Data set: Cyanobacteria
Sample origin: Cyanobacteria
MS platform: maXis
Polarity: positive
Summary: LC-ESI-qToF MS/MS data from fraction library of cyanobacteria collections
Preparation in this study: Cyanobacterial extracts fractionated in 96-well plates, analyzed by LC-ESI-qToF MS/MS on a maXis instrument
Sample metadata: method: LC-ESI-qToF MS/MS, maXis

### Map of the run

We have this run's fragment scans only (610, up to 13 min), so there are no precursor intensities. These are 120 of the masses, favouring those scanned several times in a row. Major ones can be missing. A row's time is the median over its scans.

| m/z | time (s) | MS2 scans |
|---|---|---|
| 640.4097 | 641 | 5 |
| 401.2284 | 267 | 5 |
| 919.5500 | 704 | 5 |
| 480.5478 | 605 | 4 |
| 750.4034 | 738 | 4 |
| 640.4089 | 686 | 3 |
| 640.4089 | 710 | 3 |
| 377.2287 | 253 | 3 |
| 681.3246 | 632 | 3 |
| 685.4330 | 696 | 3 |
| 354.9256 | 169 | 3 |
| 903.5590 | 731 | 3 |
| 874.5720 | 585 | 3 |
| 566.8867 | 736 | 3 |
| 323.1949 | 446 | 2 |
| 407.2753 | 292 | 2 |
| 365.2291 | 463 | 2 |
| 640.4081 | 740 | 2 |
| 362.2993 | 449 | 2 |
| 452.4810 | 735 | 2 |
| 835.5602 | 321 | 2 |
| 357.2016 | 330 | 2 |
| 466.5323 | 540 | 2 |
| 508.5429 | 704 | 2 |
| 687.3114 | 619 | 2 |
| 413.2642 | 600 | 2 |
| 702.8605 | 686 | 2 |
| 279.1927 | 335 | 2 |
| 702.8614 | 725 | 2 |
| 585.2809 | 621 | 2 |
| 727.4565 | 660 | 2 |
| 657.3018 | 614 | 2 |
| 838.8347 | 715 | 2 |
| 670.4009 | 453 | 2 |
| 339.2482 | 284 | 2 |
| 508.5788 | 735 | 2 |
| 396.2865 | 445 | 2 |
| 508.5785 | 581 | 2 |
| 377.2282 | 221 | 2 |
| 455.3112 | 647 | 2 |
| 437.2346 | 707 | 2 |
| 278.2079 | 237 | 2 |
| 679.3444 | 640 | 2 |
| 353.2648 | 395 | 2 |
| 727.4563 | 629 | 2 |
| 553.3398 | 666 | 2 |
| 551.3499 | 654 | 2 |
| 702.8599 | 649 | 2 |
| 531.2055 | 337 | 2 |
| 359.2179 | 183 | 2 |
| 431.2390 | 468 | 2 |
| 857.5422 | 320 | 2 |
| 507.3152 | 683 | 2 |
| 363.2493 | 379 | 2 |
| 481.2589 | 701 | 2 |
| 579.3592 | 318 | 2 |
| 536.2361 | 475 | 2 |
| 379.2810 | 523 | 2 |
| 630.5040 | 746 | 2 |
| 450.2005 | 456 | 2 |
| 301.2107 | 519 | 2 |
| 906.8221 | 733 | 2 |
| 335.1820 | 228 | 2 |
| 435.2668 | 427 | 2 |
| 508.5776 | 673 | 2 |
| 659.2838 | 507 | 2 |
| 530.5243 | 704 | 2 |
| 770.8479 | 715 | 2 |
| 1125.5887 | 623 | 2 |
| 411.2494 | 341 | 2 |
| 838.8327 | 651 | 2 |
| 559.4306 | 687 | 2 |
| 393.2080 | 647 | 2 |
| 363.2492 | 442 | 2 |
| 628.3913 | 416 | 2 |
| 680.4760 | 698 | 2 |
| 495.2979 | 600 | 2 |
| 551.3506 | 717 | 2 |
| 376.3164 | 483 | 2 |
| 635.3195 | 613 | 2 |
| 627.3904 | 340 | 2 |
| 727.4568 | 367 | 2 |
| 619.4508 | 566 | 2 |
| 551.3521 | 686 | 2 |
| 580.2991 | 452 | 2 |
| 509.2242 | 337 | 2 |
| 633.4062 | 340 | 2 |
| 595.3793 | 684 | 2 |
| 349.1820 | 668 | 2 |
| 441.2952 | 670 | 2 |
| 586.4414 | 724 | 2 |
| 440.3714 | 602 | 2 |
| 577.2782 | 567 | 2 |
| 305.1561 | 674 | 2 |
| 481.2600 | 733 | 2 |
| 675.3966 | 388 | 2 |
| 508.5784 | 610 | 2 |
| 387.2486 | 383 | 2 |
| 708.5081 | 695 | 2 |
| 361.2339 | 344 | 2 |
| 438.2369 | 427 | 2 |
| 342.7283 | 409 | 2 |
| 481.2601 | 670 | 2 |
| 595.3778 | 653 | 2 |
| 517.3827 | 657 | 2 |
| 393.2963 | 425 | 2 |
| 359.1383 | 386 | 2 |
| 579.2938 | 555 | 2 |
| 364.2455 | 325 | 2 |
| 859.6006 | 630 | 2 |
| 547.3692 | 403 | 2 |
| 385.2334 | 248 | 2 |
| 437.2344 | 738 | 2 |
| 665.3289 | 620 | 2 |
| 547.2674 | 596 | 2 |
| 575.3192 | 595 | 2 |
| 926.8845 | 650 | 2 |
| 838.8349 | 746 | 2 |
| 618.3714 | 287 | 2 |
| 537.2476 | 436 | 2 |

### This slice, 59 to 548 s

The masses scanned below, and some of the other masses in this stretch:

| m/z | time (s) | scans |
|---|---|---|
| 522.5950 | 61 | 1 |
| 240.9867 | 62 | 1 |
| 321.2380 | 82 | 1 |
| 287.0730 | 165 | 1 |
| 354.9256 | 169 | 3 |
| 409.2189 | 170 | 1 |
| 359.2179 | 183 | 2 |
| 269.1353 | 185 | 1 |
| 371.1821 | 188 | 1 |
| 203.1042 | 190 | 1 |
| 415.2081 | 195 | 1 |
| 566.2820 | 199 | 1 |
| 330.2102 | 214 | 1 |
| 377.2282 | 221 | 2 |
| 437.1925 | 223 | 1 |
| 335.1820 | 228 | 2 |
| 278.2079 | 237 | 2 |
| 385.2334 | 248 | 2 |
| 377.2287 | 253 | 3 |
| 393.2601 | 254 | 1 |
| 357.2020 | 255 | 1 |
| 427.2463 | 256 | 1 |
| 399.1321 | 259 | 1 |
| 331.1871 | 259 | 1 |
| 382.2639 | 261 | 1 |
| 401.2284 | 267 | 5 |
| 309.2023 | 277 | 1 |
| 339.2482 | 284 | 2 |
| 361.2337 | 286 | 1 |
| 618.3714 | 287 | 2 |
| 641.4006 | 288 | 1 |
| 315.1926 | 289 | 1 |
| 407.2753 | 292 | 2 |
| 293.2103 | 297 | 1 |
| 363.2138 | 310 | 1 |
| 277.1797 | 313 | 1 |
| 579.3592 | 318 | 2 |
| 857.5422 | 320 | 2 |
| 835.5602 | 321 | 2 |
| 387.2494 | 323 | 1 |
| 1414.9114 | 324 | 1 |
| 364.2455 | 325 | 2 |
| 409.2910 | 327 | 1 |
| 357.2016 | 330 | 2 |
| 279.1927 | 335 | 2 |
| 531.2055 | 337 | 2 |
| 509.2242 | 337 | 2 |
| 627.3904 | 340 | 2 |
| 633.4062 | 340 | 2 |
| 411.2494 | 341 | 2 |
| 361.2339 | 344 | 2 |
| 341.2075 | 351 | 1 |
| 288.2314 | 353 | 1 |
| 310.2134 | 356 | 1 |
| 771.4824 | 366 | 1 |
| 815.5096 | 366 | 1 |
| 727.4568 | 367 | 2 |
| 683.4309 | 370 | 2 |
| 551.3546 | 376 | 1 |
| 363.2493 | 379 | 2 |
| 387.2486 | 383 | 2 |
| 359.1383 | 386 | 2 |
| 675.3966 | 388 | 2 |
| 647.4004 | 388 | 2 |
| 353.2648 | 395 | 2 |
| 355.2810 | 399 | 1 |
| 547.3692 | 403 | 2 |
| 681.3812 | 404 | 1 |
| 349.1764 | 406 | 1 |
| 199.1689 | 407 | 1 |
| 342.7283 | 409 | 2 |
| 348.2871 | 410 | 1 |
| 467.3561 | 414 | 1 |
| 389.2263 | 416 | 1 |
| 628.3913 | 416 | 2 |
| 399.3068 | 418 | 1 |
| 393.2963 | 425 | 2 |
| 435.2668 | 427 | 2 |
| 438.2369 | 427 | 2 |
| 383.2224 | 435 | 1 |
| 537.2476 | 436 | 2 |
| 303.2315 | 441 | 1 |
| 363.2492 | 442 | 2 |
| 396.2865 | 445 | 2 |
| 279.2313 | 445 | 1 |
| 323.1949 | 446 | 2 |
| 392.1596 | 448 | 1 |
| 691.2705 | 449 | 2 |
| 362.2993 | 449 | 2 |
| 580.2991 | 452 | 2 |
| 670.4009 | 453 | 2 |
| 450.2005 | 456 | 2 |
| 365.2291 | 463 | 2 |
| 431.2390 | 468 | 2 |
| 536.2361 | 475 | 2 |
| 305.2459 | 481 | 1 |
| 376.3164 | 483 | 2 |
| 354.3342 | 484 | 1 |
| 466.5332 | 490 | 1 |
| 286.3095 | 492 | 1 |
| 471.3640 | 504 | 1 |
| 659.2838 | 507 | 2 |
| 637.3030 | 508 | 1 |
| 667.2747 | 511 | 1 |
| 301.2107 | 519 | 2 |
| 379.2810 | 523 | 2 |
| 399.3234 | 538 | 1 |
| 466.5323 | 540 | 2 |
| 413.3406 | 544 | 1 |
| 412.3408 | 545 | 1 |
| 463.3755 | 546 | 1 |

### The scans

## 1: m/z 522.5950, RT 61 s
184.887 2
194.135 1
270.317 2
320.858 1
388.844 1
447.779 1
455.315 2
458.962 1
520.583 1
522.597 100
Ion formula probably C36H76N+.

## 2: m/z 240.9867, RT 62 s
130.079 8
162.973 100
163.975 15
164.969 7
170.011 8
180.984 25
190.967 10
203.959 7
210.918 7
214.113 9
Likely inorganic or metal-containing ion. A better scan would help confirm this.

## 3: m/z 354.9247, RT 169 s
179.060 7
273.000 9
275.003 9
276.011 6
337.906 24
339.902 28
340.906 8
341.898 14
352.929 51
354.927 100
Likely inorganic or metal-containing ion. A better scan would help confirm this.

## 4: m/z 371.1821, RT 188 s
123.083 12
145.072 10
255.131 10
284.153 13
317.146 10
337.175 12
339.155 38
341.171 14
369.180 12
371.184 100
Ion formula probably C20H28NaO5+. A better scan would help confirm this.

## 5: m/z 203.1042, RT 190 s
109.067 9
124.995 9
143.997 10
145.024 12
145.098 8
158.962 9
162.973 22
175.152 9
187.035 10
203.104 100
Ion formula probably C11H16NaO2+. Another ion of the same compound would help confirm this.

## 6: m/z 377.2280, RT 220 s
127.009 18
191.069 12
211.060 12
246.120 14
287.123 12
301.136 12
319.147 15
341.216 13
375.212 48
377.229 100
Ion formula probably C20H34NaO5+. Another ion of the same compound would help confirm this.

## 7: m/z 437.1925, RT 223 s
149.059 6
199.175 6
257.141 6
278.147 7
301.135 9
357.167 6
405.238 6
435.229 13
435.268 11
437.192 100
Ion formula probably C24H30NaO6+. Another ion of the same compound would help confirm this.

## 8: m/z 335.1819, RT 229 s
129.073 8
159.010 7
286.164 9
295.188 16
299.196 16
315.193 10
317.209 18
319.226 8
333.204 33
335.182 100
Ion formula probably C15H31N2O2S2+. The call may need more than this one scan.

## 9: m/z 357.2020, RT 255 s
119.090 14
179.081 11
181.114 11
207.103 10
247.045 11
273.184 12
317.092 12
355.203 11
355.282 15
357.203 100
Ion formula probably C20H30NaO4+. Another ion of the same compound would help confirm this.

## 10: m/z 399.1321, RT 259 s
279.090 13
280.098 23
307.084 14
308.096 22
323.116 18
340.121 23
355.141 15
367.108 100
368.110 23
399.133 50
Ion C24H19N2O4+, likely [M+H]+ of C24H18N2O4; structure open.
Annotated peaks: 279.090 C20H11N2+ (loss of C4H8O4); 280.098 C17H14NO3+ (loss of C7H5NO); 307.084 C21H11N2O+ (loss of C3H8O3); 323.116 C22H15N2O+ (loss of C2H4O3); 355.141 C23H19N2O2+ (loss of CO2); 367.108 C23H15N2O3+ (loss of CH4O); 399.133 precursor

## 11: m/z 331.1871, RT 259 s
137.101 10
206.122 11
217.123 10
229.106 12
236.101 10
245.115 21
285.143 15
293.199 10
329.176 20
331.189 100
Ion formula probably C18H28NaO4+. A better scan would help confirm this.

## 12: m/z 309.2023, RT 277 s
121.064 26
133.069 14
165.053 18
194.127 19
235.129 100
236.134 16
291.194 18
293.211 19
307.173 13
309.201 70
Ion formula probably C16H30NaO4+. A better scan would help confirm this.
Annotated peaks: 235.129 C12H20NaO3+ (loss of C4H10O); 291.194 C16H28NaO3+ (loss of H2O); 309.201 precursor

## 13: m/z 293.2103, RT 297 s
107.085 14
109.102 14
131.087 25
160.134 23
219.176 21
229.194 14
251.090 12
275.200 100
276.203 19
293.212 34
Composition C18H29O3+; not identified further.
Annotated peaks: 107.085 C8H11+ (loss of C10H18O3); 109.102 C8H13+ (loss of C10H16O3); 131.087 C10H11+ (loss of C8H18O3); 219.176 C15H23O+ (loss of C3H6O2); 229.194 C17H25+ (loss of CH2O2 + H2O); 275.200 C18H27O2+ (loss of H2O); 293.212 precursor

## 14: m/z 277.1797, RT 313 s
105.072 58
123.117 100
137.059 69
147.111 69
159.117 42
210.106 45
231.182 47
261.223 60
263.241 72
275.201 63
Ion formula probably C17H25O3+. The call may need more than this one scan. Much of the strong signal is not assigned to this ion.

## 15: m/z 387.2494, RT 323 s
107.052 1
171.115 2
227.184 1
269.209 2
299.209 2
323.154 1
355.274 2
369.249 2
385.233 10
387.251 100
Composition C22H36NaO4+; not identified further. A better scan would help confirm this.

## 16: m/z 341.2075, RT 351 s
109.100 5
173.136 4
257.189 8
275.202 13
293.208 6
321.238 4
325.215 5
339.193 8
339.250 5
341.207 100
Ion formula probably C20H30NaO3+. Another ion of the same compound would help confirm this.

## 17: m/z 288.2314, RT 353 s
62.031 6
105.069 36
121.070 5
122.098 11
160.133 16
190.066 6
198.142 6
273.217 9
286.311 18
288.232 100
Ion formula probably C19H30NO+.

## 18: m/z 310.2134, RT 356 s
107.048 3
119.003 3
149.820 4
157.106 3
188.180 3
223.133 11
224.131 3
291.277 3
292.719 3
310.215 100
Ion formula probably C19H29NNaO+. Another ion of the same compound would help confirm this.

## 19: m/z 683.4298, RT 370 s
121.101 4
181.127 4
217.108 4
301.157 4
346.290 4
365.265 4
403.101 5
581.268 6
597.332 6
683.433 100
Ion formula probably C35H64NaO11+. Another ion of the same compound would help confirm this.

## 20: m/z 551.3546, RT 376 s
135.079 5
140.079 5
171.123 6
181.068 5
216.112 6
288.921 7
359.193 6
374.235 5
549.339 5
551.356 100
Ion formula probably C29H52NaO8+. Another ion of the same compound would help confirm this.

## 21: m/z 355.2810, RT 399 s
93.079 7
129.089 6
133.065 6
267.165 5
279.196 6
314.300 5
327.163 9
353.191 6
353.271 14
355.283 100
Ion formula probably C19H40NaO4+. Another ion of the same compound would help confirm this.

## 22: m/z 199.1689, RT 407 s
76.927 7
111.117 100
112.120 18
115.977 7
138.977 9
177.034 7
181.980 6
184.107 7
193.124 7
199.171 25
Ion formula probably C12H23O2+.
Annotated peaks: 111.117 C8H15+ (loss of C4H8O2); 199.171 precursor

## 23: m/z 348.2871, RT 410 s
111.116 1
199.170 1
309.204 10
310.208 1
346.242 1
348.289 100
Ion formula probably C20H39NNaO2+. Another ion of the same compound would help confirm this.

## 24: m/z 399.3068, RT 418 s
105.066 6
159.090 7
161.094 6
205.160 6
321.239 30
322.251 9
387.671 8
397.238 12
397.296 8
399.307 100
Ion formula probably C21H44NaO5+. Another ion of the same compound would help confirm this.

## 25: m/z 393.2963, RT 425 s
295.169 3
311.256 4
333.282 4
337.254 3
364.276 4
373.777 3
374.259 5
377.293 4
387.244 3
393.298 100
Ion formula probably C22H42NaO4+. A better scan would help confirm this.

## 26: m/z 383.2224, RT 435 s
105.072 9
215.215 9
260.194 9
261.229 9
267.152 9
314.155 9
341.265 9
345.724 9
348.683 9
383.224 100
Ion formula probably C22H32NaO4+. Another ion of the same compound would help confirm this.

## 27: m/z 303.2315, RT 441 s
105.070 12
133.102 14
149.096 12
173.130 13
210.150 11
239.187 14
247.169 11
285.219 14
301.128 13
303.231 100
Ion formula probably C20H31O2+.

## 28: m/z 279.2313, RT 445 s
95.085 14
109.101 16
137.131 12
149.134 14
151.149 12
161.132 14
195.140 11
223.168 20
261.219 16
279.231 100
A weak lead: FA 18:3, C18H30O2, [M+H]+.
Annotated peaks: 95.085 C7H11+ (loss of C11H20O2); 109.101 C8H13+ (loss of C10H18O2); 137.131 C10H17+ (loss of C8H14O2); 149.134 C11H17+ (loss of C7H14O2); 151.149 C11H19+ (loss of C7H12O2); 161.132 C12H17+ (loss of C6H14O2); 195.140 C12H19O2+ (loss of C6H12); 223.168 C14H23O2+ (loss of C4H8); 261.219 C18H29O+ (loss of H2O); 279.231 precursor

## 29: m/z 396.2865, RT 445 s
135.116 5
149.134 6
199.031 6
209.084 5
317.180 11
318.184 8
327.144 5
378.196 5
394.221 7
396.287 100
Ion formula probably C24H39NNaO2+. Another ion of the same compound would help confirm this.

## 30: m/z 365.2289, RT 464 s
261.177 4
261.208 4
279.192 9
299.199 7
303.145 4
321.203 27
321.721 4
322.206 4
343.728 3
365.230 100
Ion formula probably C19H34NaO5+. A better scan would help confirm this.
Annotated peaks: 261.208 C14H29O4+ (loss of C5H5NaO); 365.230 precursor

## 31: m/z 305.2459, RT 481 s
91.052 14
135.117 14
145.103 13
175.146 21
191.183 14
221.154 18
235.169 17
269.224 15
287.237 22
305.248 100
Composition C20H33O2+; not identified further.

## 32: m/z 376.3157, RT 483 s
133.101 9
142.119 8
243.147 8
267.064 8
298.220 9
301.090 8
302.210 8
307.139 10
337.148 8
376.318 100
Ion formula probably C22H43NNaO2+. Another ion of the same compound would help confirm this.

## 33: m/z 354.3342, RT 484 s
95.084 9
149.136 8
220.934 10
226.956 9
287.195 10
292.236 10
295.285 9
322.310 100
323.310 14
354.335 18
Ion formula probably C22H44NO2+. A better scan would help confirm this.
Annotated peaks: 95.084 C7H11+; 322.310 C21H40NO+ (loss of CH4O); 354.335 precursor

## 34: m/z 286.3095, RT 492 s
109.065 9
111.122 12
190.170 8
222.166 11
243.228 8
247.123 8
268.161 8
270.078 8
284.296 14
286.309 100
Ion formula probably C18H40NO+. A better scan would help confirm this.

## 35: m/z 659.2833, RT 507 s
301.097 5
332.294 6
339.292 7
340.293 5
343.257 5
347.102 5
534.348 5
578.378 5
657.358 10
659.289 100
Ion formula probably C33H50NaO8P2+. Another ion of the same compound would help confirm this.

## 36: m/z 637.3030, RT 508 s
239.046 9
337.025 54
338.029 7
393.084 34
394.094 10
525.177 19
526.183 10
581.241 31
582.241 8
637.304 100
Ion C33H51O8P2+, likely [M+H]+ of C33H50O8P2; structure open.
Candidates for C33H50O8P2 [M+H]+, with the chance of each: CC(C)(C)c1ccc(OP2(=O)OCC3(CO2)COP(=O)(Oc2ccc(C(C)(C)C)cc2C(C)(C)C)OC3)c(C(C)(C)C)c1, p=48%; something else, p=52%
Annotated peaks: 393.084 C15H23O8P2+; 525.177 C25H35O8P2+ (loss of C8H16); 581.241 C29H43O8P2+ (loss of C4H8); 637.304 precursor

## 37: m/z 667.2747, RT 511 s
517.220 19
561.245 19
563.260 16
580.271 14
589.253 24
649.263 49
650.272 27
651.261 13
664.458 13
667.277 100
Ion formula probably C37H39N4O8+. A better scan would help confirm this.
Annotated peaks: 589.253 C33H37N2O8+ (loss of C4H2N2); 649.263 C37H37N4O7+ (loss of H2O); 667.277 precursor

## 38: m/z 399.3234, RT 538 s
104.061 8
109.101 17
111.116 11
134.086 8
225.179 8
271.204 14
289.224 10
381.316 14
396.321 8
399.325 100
Ion formula probably C27H43O2+.

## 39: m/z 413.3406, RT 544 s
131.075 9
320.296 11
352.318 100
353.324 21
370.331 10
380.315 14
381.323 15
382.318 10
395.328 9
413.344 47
Ion formula probably C28H45O2+. A better scan would help confirm this. Much of the strong signal is not assigned to this ion.

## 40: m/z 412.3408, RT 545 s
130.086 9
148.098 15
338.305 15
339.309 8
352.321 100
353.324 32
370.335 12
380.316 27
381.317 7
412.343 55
Composition C24H46NO4+; not identified further.
Annotated peaks: 130.086 C6H12NO2+; 148.098 C6H14NO3+; 338.305 C21H40NO2+ (loss of C3H6O2); 352.321 C22H42NO2+ (loss of C2H4O2); 370.335 C22H44NO3+ (loss of C2H2O); 380.316 C23H42NO3+ (loss of CH4O); 412.343 precursor

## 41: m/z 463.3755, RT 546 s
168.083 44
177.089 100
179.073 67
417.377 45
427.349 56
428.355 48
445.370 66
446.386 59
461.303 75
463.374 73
Ion formula probably C29H51O4+. A better scan would help confirm this. Much of the strong signal is not assigned to this ion.

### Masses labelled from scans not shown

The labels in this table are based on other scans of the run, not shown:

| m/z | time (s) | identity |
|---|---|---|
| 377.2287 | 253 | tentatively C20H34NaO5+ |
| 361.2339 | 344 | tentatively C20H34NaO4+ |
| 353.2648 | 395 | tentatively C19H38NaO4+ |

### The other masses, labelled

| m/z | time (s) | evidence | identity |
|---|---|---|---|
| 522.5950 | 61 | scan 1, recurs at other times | tentatively C36H76N+ (perhaps background, or a peak's tail) |
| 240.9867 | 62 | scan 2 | probably an inorganic or metal-containing ion |
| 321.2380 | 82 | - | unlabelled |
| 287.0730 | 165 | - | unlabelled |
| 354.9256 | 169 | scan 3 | probably an inorganic or metal-containing ion |
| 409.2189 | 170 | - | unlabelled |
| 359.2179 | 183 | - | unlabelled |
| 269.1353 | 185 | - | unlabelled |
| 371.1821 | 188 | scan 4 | tentatively C20H28NaO5+ |
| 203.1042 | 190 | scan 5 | tentatively C11H16NaO2+ |
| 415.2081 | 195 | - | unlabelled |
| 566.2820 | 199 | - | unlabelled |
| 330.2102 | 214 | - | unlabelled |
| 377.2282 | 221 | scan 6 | tentatively C20H34NaO5+ |
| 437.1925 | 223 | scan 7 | tentatively C24H30NaO6+ |
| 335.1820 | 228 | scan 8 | tentatively C15H31N2O2S2+ |
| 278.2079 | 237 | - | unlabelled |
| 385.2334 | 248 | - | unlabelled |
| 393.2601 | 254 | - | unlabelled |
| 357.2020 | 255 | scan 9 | tentatively C20H30NaO4+ |
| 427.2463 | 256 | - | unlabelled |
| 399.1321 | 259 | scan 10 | probably C24H18N2O4 [M+H]+ |
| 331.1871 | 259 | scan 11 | tentatively C18H28NaO4+ |
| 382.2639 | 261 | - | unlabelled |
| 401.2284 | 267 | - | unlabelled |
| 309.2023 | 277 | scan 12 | tentatively C16H30NaO4+ |
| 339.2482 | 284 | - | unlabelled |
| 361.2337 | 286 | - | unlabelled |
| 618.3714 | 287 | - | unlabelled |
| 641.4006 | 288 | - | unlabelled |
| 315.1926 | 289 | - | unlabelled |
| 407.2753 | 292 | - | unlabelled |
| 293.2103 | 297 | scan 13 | C18H29O3+ |
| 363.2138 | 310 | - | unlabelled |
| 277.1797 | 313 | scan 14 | tentatively C17H25O3+ (the spectrum may be mixed) |
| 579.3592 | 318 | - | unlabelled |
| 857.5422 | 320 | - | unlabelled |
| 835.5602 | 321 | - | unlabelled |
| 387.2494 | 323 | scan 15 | probably C22H36NaO4+ |
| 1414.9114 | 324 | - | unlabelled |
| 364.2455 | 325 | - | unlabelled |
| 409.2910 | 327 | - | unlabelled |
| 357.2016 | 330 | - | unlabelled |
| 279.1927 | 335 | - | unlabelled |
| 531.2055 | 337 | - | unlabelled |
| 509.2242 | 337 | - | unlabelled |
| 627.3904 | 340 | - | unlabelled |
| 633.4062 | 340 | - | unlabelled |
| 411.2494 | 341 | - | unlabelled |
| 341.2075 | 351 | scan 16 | tentatively C20H30NaO3+ |
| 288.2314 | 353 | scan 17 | tentatively C19H30NO+ |
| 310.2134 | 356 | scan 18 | tentatively C19H29NNaO+ |
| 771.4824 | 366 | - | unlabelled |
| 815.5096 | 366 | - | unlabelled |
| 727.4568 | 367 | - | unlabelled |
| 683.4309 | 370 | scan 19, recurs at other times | tentatively C35H64NaO11+ (perhaps background, or a peak's tail) |
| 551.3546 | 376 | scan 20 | tentatively C29H52NaO8+ |
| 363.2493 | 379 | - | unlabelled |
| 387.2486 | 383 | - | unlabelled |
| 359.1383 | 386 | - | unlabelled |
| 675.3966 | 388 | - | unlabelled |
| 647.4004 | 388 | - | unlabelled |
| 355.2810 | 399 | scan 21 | tentatively C19H40NaO4+ |
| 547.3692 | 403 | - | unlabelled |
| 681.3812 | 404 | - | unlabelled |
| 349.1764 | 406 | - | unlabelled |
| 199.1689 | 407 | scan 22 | tentatively C12H23O2+ |
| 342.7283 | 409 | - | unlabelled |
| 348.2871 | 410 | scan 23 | tentatively C20H39NNaO2+ |
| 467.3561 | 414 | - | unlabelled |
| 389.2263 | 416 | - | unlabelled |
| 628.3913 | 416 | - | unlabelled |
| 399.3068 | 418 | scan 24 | tentatively C21H44NaO5+ |
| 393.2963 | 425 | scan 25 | tentatively C22H42NaO4+ |
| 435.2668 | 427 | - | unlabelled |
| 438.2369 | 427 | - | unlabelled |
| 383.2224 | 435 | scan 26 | tentatively C22H32NaO4+ |
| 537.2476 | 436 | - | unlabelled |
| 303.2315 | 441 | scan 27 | tentatively C20H31O2+ |
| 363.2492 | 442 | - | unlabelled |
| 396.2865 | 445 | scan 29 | tentatively C24H39NNaO2+ |
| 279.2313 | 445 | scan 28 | tentatively FA 18:3, C18H30O2 [M+H]+ |
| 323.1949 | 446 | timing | probably [M+2Na-H]+ of the molecule that gives 279.2313 (tentatively FA 18:3) |
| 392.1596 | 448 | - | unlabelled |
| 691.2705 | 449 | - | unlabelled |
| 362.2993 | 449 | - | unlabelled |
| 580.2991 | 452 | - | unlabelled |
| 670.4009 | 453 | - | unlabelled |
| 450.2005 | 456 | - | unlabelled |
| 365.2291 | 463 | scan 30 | tentatively C19H34NaO5+ |
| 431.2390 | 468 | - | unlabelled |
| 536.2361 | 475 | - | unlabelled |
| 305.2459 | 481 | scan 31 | probably C20H33O2+ |
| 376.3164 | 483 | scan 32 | tentatively C22H43NNaO2+ |
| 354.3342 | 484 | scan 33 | tentatively C22H44NO2+ |
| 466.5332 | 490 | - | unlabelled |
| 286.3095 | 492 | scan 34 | tentatively C18H40NO+ |
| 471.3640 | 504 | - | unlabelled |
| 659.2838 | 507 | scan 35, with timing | probably [M+Na]+ of the molecule that gives 637.3030 (C33H50O8P2) |
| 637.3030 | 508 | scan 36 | probably C33H50O8P2 [M+H]+ |
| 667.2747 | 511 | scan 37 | tentatively C37H39N4O8+ |
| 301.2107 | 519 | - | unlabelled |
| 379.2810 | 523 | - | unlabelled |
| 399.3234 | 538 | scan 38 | tentatively C27H43O2+ |
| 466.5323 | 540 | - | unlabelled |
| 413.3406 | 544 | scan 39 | tentatively C28H45O2+ (the spectrum may be mixed) |
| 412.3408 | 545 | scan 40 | C24H46NO4+ |
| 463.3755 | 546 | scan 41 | tentatively C29H51O4+ (the spectrum may be mixed) |

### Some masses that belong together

- At 445 s, 2 masses probably come from one molecule, tentatively FA 18:3 (C18H30O2): 279.2313 [M+H]+ and 323.1949 [M+2Na-H]+.
- At 508 s, 2 masses probably come from one molecule, C33H50O8P2: 637.3030 [M+H]+ and 659.2838 [M+Na]+.